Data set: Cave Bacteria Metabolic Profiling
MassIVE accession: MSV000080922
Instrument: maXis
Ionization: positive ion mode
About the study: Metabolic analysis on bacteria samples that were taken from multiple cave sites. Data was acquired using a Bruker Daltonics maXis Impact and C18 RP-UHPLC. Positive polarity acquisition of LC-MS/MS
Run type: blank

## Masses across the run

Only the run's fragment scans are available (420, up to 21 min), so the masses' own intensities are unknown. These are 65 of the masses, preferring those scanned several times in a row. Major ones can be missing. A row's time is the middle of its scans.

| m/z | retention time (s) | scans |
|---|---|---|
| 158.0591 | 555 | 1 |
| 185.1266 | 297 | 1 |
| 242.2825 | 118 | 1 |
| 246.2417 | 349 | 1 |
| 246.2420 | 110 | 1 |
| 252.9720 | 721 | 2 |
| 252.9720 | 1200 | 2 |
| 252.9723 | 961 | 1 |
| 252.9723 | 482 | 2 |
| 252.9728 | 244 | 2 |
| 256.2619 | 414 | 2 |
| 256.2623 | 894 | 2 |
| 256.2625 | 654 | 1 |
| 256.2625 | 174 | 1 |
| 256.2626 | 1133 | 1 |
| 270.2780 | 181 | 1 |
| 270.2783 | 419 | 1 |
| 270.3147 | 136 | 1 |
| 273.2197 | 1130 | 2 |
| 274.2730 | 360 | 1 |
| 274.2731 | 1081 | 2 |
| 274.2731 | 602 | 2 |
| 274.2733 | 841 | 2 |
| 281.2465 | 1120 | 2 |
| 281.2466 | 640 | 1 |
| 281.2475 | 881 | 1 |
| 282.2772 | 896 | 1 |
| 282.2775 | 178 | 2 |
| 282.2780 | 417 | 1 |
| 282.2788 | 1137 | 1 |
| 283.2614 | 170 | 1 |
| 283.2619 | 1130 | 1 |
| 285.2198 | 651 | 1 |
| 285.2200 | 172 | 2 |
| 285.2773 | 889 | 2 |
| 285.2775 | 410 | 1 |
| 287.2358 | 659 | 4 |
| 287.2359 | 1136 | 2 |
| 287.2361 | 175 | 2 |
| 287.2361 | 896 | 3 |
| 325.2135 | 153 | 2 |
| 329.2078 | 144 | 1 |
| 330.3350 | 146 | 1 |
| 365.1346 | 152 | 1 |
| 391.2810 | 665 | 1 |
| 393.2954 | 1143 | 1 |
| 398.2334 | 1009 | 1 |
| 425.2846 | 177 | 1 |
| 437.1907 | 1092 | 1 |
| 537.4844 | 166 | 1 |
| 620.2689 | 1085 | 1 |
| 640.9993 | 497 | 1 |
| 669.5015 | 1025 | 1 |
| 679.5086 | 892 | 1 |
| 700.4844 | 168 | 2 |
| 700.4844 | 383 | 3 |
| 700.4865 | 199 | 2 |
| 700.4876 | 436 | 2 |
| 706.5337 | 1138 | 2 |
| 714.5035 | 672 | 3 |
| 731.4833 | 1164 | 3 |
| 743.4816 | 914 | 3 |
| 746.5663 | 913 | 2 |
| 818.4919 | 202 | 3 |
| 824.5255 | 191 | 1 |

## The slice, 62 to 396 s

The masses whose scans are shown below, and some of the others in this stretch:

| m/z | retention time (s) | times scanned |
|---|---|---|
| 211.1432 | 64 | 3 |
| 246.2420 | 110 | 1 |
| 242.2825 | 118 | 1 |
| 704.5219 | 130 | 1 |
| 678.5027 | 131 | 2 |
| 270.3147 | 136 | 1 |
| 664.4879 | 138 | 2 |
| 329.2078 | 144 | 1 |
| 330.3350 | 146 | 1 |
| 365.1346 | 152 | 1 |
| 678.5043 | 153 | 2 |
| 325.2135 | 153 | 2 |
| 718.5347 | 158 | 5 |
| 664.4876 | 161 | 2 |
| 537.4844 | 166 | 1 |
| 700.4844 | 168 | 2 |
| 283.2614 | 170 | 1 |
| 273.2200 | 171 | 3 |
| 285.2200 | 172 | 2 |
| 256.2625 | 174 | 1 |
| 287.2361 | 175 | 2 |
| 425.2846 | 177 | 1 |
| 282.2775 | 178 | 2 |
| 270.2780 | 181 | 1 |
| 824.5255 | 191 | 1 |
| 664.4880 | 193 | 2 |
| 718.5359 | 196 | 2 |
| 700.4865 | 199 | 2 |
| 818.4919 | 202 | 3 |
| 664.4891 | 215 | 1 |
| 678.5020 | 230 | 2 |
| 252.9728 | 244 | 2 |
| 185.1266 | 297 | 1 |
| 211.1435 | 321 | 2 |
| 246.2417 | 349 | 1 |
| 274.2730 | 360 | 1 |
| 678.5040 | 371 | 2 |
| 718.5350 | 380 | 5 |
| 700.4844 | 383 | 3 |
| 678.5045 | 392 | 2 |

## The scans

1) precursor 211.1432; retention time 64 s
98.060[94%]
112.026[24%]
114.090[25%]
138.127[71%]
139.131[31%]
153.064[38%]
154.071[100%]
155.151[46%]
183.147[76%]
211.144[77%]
Ion formula probably C11H19N2O2+. Some main peaks are unassigned, so the spectrum may be mixed.

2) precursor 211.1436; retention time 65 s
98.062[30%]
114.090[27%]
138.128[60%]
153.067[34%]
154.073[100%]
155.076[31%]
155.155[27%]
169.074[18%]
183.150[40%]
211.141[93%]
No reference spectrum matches. Ranked ion formulas (unconfirmed): C11H19N2O2+ 0.74. Assuming C11H19N2O2+: peaks explained: 183.150 C10H19N2O+, 155.155 C9H19N2+, 153.067 C7H9N2O2+, 138.128 C9H16N+, 114.090 C6H12NO+, 98.062 C5H8NO+. Losses from the precursor: CO to 183.150.

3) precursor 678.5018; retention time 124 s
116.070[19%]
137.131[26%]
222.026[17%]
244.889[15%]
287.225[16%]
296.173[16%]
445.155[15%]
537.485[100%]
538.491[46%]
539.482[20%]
Ion formula probably C36H73NO8P+. Estimated probability 0.57.
Peak assignments: 537.485 C34H65O4+ (loss of C2H8NO4P); 137.131 C10H17+; 116.070 C5H10NO2+

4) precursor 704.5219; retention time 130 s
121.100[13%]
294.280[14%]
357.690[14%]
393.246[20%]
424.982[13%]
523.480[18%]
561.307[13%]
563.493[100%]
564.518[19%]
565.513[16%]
Ion formula probably C38H75NO8P+. Estimated probability 0.57. Class: Glycerophospholipids.
Peak assignments: 564.518 C32H71NO4P+ (loss of C6H4O4); 294.280 C19H36NO+; 121.100 C9H13+

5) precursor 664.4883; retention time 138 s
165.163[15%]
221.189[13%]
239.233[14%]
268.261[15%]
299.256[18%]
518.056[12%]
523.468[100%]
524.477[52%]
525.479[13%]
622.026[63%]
[M+H]+ of PE 30:0, C35H70NO8P (rule-based lipid annotation). Sum composition; the individual chains are not resolved.
Peak assignments: 299.256 C18H35O3+; 268.261 C17H34NO+; 221.189 C15H25O+; 165.163 C12H21+

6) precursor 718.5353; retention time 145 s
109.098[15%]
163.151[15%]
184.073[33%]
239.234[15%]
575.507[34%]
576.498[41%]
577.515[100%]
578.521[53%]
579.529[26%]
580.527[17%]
Ion formula C39H77NO8P+; adduct and structure open. Estimated probability 0.98.
Peak assignments: 575.507 C37H67O4+; 184.073 C5H15NO4P+

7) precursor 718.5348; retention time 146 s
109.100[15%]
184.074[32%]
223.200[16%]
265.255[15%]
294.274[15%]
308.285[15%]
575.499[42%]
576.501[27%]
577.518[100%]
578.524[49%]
Ion formula probably C39H77NO8P+. Estimated probability 0.81.
Peak assignments: 577.518 C37H69O4+ (loss of C2H8NO4P); 576.501 C36H66NO4+; 265.255 C18H33O+; 109.100 C8H13+

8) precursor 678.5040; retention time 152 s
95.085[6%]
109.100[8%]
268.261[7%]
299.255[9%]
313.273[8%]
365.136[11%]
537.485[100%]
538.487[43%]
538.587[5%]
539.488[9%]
phosphatidylethanolamine; PE 31:0; C36H72NO8P; [M+H]+. Sum composition; the individual chains are not resolved.
Peak assignments: 537.485 C34H65O4+ (loss of C2H8NO4P); 313.273 C19H37O3+; 299.255 C18H35O3+; 268.261 C17H34NO+; 109.100 C8H13+; 95.085 C7H11+

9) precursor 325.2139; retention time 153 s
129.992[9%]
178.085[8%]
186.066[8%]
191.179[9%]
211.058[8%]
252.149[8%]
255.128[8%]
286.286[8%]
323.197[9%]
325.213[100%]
Ion formula C20H30NaO2+; adduct and structure open. Another ion of the same compound would help confirm this.

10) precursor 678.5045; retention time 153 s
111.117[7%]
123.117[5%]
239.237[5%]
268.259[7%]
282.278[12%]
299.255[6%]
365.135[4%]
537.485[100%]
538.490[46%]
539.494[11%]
Lipid: PE 31:0 (C36H72NO8P, [M+H]+). Only the total of carbons and double bonds is known.
Peak assignments: 537.485 C34H65O4+ (loss of C2H8NO4P); 299.255 C18H35O3+; 282.278 C18H36NO+; 239.237 C16H31O+; 123.117 C9H15+; 111.117 C8H15+

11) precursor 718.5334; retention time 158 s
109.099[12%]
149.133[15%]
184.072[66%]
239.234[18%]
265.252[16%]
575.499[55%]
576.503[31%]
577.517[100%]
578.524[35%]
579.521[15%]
Ion formula C39H77NO8P+; adduct and structure open. Estimated probability 0.99.
Peak assignments: 578.524 C33H73NO4P+ (loss of C6H4O4); 577.517 C37H69O4+ (loss of C2H8NO4P); 576.503 C36H66NO4+; 265.252 C18H33O+; 184.072 C5H15NO4P+; 149.133 C11H17+

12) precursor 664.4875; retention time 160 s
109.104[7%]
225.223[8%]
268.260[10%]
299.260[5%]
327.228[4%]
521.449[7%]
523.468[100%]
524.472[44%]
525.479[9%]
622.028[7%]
[M+H]+ of PE 30:0, C35H70NO8P (rule-based lipid annotation).
Peak assignments: 299.260 C18H35O3+; 225.223 C15H29O+

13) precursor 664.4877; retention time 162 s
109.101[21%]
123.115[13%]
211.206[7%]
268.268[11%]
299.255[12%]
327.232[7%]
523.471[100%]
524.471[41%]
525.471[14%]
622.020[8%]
PE 30:0, C35H70NO8P, [M+H]+; phosphatidylethanolamine by its class-specific fragments.
Peak assignments: 524.471 C32H62NO4+ (loss of C3H9O4P); 523.471 C33H63O4+ (loss of C2H8NO4P); 299.255 C18H35O3+; 211.206 C14H27O+; 123.115 C9H15+; 109.101 C8H13+

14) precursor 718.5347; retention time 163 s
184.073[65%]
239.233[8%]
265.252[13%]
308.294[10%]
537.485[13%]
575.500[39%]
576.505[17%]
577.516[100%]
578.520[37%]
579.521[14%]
Ion formula C39H77NO8P+; adduct and structure open. Estimated probability 0.99.
Peak assignments: 577.516 C37H69O4+ (loss of C2H8NO4P); 308.294 C20H38NO+; 265.252 C18H33O+; 184.073 C5H15NO4P+

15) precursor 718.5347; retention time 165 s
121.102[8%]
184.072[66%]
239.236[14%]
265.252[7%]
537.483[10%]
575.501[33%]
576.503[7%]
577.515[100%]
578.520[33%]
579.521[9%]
Ion formula C39H77NO8P+; adduct and structure open. Estimated probability 0.99.
Peak assignments: 265.252 C18H33O+; 239.236 C16H31O+; 184.072 C5H15NO4P+; 121.102 C9H13+

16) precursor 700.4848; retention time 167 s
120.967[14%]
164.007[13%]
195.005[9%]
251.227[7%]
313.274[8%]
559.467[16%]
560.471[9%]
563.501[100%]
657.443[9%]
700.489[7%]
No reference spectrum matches. Ranked ion formulas (unconfirmed): C36H72NNaO8P+ 0.23. Losses from the precursor: C2H8NO4P to 559.467.

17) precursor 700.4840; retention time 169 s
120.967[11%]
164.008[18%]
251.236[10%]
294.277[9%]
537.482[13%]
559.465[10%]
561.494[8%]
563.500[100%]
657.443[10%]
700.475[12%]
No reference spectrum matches. Ranked ion formulas (unconfirmed): C36H72NNaO8P+ 0.22. Losses from the precursor: C2H8NO4P to 559.465.

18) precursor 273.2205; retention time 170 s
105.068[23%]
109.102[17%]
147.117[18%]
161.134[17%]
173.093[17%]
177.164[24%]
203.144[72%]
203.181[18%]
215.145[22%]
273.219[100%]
Ion formula probably C19H29O+. Estimated probability 0.85.
Peak assignments: 273.219 C19H29O+ precursor; 215.145 C15H19O+ (loss of C4H10); 203.181 C15H23+ (loss of C4H6O); 203.144 C14H19O+ (loss of C5H10); 177.164 C13H21+ (loss of C6H8O); 161.134 C12H17+ (loss of C7H12O); 147.117 C11H15+ (loss of C8H14O); 109.102 C8H13+ (loss of C11H16O); 105.068 C8H9+ (loss of C11H20O)

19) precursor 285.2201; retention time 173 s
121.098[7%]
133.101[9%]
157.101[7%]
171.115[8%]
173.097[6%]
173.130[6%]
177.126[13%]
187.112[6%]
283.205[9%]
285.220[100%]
Likely formula C20H28O ([M+H]+, ion C20H29O+). Estimated probability 0.85.
Peak assignments: 285.220 C20H29O+ precursor; 187.112 C13H15O+ (loss of C7H14); 177.126 C12H17O+ (loss of C8H12); 173.097 C12H13O+ (loss of C8H16); 171.115 C13H15+ (loss of C7H14O); 157.101 C12H13+ (loss of C8H16O); 133.101 C10H13+ (loss of C10H16O)
Ranked candidates for C20H28O [M+H]+: 0.46 3,4-didehydro retinol, CC(C=CC1=C(C)C=CCC1(C)C)=CC=CC(C)=CCO; 0.54 not listed

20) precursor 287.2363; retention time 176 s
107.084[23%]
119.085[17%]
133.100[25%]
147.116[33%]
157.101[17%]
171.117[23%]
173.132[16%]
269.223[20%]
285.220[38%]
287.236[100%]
Ion formula C20H31O+; adduct and structure open. Estimated probability 0.99.
Peak assignments: 287.236 C20H31O+ precursor; 173.132 C13H17+ (loss of C7H14O); 171.117 C13H15+ (loss of C7H16O); 157.101 C12H13+ (loss of C8H18O); 147.116 C11H15+ (loss of C9H16O); 133.100 C10H13+ (loss of C10H18O); 119.085 C9H11+ (loss of C11H20O); 107.084 C8H11+ (loss of C12H20O)

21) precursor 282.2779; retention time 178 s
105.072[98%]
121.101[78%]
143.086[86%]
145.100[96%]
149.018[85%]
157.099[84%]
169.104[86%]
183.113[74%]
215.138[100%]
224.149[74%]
Ion formula probably C18H36NO+. A better scan would help confirm this. Some main peaks are unassigned, so the spectrum may be mixed.

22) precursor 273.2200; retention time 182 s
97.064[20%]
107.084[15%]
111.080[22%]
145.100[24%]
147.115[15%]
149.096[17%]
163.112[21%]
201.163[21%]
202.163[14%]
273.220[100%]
Ion formula probably C19H29O+. Estimated probability 0.85.
Peak assignments: 273.220 C19H29O+ precursor; 201.163 C15H21+ (loss of C4H8O); 163.112 C11H15O+ (loss of C8H14); 149.096 C10H13O+ (loss of C9H16); 145.100 C11H13+ (loss of C8H16O); 111.080 C7H11O+ (loss of C12H18); 107.084 C8H11+ (loss of C11H18O); 97.064 C6H9O+ (loss of C13H20)

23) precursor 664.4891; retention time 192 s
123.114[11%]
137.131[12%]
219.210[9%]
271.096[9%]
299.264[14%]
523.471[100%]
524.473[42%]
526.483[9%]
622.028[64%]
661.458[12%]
Level 3: PE 30:0 | C35H70NO8P | [M+H]+.
Peak assignments: 526.483 C32H64NO4+ (loss of C3H7O4P); 523.471 C33H63O4+ (loss of C2H8NO4P); 219.210 C16H27+; 137.131 C10H17+

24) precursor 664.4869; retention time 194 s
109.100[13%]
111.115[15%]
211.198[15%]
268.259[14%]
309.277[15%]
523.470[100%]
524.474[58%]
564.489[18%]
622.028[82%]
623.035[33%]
Likely the lipid PE 30:0 (C35H70NO8P, [M+H]+). Estimated probability 0.72.
Peak assignments: 523.470 C33H63O4+ (loss of C2H8NO4P); 309.277 C20H37O2+; 109.100 C8H13+

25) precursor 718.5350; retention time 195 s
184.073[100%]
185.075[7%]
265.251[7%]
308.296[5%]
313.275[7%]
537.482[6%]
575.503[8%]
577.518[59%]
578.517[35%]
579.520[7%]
Ion formula C39H77NO8P+; adduct and structure open. Estimated probability 1.00.
Peak assignments: 578.517 C36H68NO4+ (loss of C3H9O4P); 577.518 C37H69O4+ (loss of C2H8NO4P); 575.503 C37H67O4+; 313.275 C19H37O3+; 308.296 C20H38NO+; 265.251 C18H33O+; 184.073 C5H15NO4P+

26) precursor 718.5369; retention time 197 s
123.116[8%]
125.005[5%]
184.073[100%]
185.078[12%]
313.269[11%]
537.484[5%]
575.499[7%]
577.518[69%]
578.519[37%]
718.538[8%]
Ion formula C39H77NO8P+; adduct and structure open. Estimated probability 1.00. Class: Glycerophospholipids.
Peak assignments: 718.538 C39H77NO8P+ precursor; 577.518 C37H69O4+ (loss of C2H8NO4P); 184.073 C5H15NO4P+; 123.116 C9H15+

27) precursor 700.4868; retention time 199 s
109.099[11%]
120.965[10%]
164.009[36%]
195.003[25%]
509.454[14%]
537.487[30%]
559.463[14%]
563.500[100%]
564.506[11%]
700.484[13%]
Tentatively the lipid PE 31:0 (C36H72NO8P, [M+Na]+). Estimated probability 0.57.
Peak assignments: 700.484 C36H72NNaO8P+ precursor; 563.500 C34H68NaO4+ (loss of C2H4NO4P)

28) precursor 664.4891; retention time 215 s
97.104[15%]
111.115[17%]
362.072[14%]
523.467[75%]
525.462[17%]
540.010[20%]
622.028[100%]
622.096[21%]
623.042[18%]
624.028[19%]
PE 30:0, C35H70NO8P, [M+H]+; phosphatidylethanolamine by its class-specific fragments.

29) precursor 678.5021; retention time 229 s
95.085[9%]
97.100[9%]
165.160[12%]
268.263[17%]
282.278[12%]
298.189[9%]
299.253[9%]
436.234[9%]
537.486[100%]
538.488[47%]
Likely formula C36H72NO8P ([M+H]+, ion C36H73NO8P+). Estimated probability 0.80.
Peak assignments: 537.486 C34H65O4+ (loss of C2H8NO4P); 282.278 C18H36NO+; 268.263 C17H34NO+; 97.100 C7H13+; 95.085 C7H11+

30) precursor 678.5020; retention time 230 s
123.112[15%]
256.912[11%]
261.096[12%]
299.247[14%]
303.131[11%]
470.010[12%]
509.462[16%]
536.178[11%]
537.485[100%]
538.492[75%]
Likely formula C36H72NO8P ([M+H]+, ion C36H73NO8P+). Estimated probability 0.74. Class: Glycerophospholipids.
Peak assignments: 537.485 C34H65O4+ (loss of C2H8NO4P); 509.462 C32H61O4+ (loss of C4H12NO4P)

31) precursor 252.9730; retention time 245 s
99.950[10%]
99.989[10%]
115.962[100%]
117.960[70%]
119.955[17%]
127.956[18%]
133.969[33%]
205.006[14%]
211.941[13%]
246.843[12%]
Reads as inorganic or metal-containing ion. A better scan would help confirm this. Estimated probability 0.75.

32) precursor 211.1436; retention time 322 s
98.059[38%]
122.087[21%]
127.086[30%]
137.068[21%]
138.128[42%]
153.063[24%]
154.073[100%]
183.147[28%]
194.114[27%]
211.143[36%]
[M+H]+ of C11H18N2O2; a weak lead is Cyclo(proline-leucine), CC(C)CC1NC(=O)C2CCCN2C1=O or something close to it.

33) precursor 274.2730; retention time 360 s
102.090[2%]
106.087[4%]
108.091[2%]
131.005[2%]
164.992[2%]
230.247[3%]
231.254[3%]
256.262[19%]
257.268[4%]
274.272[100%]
Ion formula probably C16H36NO2+. Estimated probability 0.85.
Peak assignments: 274.272 C16H36NO2+ precursor; 256.262 C16H34NO+ (loss of H2O); 230.247 C14H32NO+ (loss of C2H4O); 106.087 C4H12NO2+ (loss of C12H24); 102.090 C5H12NO+ (loss of C11H24O)

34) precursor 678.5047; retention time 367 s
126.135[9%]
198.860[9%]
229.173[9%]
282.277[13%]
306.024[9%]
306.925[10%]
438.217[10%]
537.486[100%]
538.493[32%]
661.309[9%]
Fragments are those of a phosphatidylethanolamine. Mass fits PE 31:0, C36H72NO8P, as [M+H]+.
Peak assignments: 537.486 C34H65O4+ (loss of C2H8NO4P); 282.277 C18H36NO+

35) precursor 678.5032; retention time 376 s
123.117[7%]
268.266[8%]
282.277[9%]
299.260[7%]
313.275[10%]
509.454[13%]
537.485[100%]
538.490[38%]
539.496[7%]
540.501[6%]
[M+H]+ of PE 31:0, C36H72NO8P (rule-based lipid annotation).
Peak assignments: 540.501 C33H66NO4+ (loss of C3H7O4P); 537.485 C34H65O4+ (loss of C2H8NO4P); 313.275 C19H37O3+; 299.260 C18H35O3+; 282.277 C18H36NO+; 268.266 C17H34NO+; 123.117 C9H15+

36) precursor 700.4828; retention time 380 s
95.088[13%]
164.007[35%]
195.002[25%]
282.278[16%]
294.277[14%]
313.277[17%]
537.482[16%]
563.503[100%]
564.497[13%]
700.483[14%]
Tentatively the lipid PE 31:0 (C36H72NO8P, [M+Na]+). Another ion of the same compound would help confirm this. Estimated probability 0.62.
Peak assignments: 700.483 C36H72NNaO8P+ precursor; 563.503 C34H68NaO4+ (loss of C2H4NO4P); 282.278 C18H36NO+; 195.002 C3H9NaO6P+; 164.007 C2H8NNaO4P+

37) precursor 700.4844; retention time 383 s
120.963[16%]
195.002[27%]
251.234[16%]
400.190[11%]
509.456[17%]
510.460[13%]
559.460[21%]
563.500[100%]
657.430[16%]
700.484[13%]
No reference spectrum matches. Formula: undetermined.

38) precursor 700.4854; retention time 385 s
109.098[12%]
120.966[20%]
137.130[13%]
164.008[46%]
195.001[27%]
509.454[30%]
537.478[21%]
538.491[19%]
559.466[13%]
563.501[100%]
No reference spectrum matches. Formula: undetermined. Losses from the precursor: C2H8NO4P to 559.466.

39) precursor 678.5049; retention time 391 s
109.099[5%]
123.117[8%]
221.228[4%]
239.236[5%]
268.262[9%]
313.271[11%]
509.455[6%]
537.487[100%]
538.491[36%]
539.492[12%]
Lipid: PE 31:0 (C36H72NO8P, [M+H]+).
Peak assignments: 537.487 C34H65O4+ (loss of C2H8NO4P); 509.455 C32H61O4+ (loss of C4H12NO4P); 313.271 C19H37O3+; 268.262 C17H34NO+; 239.236 C16H31O+; 221.228 C16H29+; 123.117 C9H15+

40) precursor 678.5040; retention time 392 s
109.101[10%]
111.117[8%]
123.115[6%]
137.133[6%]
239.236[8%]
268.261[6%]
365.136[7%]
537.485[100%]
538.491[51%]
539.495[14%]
[M+H]+ of PE 31:0, C36H72NO8P (rule-based lipid annotation).
Peak assignments: 537.485 C34H65O4+ (loss of C2H8NO4P); 268.261 C17H34NO+; 239.236 C16H31O+; 137.133 C10H17+; 111.117 C8H15+; 109.101 C8H13+

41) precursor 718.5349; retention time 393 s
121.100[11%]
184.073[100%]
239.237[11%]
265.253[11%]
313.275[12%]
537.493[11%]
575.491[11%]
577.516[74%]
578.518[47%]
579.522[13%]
Ion formula C39H77NO8P+; adduct and structure open. Estimated probability 0.98.
Peak assignments: 578.518 C36H68NO4+ (loss of C3H9O4P); 577.516 C37H69O4+ (loss of C2H8NO4P); 537.493 C34H65O4+ (loss of C5H12NO4P); 313.275 C19H37O3+; 265.253 C18H33O+; 239.237 C16H31O+; 184.073 C5H15NO4P+; 121.100 C9H13+

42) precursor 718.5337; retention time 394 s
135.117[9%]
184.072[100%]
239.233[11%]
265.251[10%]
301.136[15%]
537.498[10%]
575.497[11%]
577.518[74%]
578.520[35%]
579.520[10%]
Ion formula C39H77NO8P+; adduct and structure open. Estimated probability 1.00.
Peak assignments: 577.518 C37H69O4+ (loss of C2H8NO4P); 537.498 C38H65O+; 265.251 C18H33O+; 184.072 C5H15NO4P+; 135.117 C10H15+

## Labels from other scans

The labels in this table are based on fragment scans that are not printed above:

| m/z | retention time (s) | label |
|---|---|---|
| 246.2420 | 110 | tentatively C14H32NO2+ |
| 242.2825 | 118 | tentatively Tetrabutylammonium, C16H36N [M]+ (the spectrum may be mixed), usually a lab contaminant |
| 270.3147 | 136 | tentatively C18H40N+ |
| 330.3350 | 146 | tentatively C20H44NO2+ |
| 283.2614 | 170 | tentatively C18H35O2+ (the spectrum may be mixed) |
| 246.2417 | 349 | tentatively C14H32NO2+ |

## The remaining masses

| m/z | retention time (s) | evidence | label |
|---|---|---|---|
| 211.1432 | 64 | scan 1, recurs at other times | tentatively C11H19N2O2+ (the spectrum may be mixed) (perhaps background, or a peak's tail) |
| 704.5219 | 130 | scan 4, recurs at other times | tentatively C38H75NO8P+ (perhaps background, or a peak's tail) |
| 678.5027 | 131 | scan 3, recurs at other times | tentatively C36H73NO8P+ (perhaps background, or a peak's tail) |
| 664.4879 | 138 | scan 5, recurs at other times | PE 30:0, C35H70NO8P [M+H]+ (perhaps background, or a peak's tail) |
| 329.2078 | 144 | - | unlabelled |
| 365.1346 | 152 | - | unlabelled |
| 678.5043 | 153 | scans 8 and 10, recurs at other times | PE 31:0, C36H72NO8P [M+H]+ (perhaps background, or a peak's tail) |
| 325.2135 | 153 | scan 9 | probably C20H30NaO2+ |
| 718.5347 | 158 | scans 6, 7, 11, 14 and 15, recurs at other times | C39H77NO8P+ (perhaps background, or a peak's tail) |
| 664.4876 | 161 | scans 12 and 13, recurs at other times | PE 30:0, C35H70NO8P [M+H]+ (perhaps background, or a peak's tail) |
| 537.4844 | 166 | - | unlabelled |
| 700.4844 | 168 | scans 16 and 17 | unlabelled |
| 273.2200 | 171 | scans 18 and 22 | tentatively C19H29O+ |
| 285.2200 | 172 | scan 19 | probably C20H28O [M+H]+ |
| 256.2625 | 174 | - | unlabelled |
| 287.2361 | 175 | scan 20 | C20H31O+ |
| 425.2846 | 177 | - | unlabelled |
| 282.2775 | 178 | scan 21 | tentatively C18H36NO+ (the spectrum may be mixed) |
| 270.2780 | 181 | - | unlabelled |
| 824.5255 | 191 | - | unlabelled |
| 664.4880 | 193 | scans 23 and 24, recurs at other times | PE 30:0, C35H70NO8P [M+H]+ (perhaps background, or a peak's tail) |
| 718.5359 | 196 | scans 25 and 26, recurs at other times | C39H77NO8P+ (perhaps background, or a peak's tail) |
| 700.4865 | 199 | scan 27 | tentatively PE 31:0, C36H72NO8P [M+Na]+ |
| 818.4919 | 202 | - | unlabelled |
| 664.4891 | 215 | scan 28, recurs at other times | PE 30:0, C35H70NO8P [M+H]+ (perhaps background, or a peak's tail) |
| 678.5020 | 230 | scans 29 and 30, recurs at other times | probably C36H72NO8P [M+H]+ (perhaps background, or a peak's tail) |
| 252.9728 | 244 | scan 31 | probably an inorganic or metal-containing ion |
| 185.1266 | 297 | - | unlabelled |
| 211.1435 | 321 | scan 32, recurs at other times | tentatively Cyclo(proline-leucine) or an isomer, C11H18N2O2 [M+H]+ (perhaps background, or a peak's tail) |
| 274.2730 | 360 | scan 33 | tentatively C16H36NO2+ |
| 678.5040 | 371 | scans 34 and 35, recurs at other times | PE 31:0, C36H72NO8P [M+H]+ (perhaps background, or a peak's tail) |
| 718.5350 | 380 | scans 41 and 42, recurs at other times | C39H77NO8P+ (perhaps background, or a peak's tail) |
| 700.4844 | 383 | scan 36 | tentatively PE 31:0, C36H72NO8P [M+Na]+ |
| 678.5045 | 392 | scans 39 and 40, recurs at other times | PE 31:0, C36H72NO8P [M+H]+ (perhaps background, or a peak's tail) |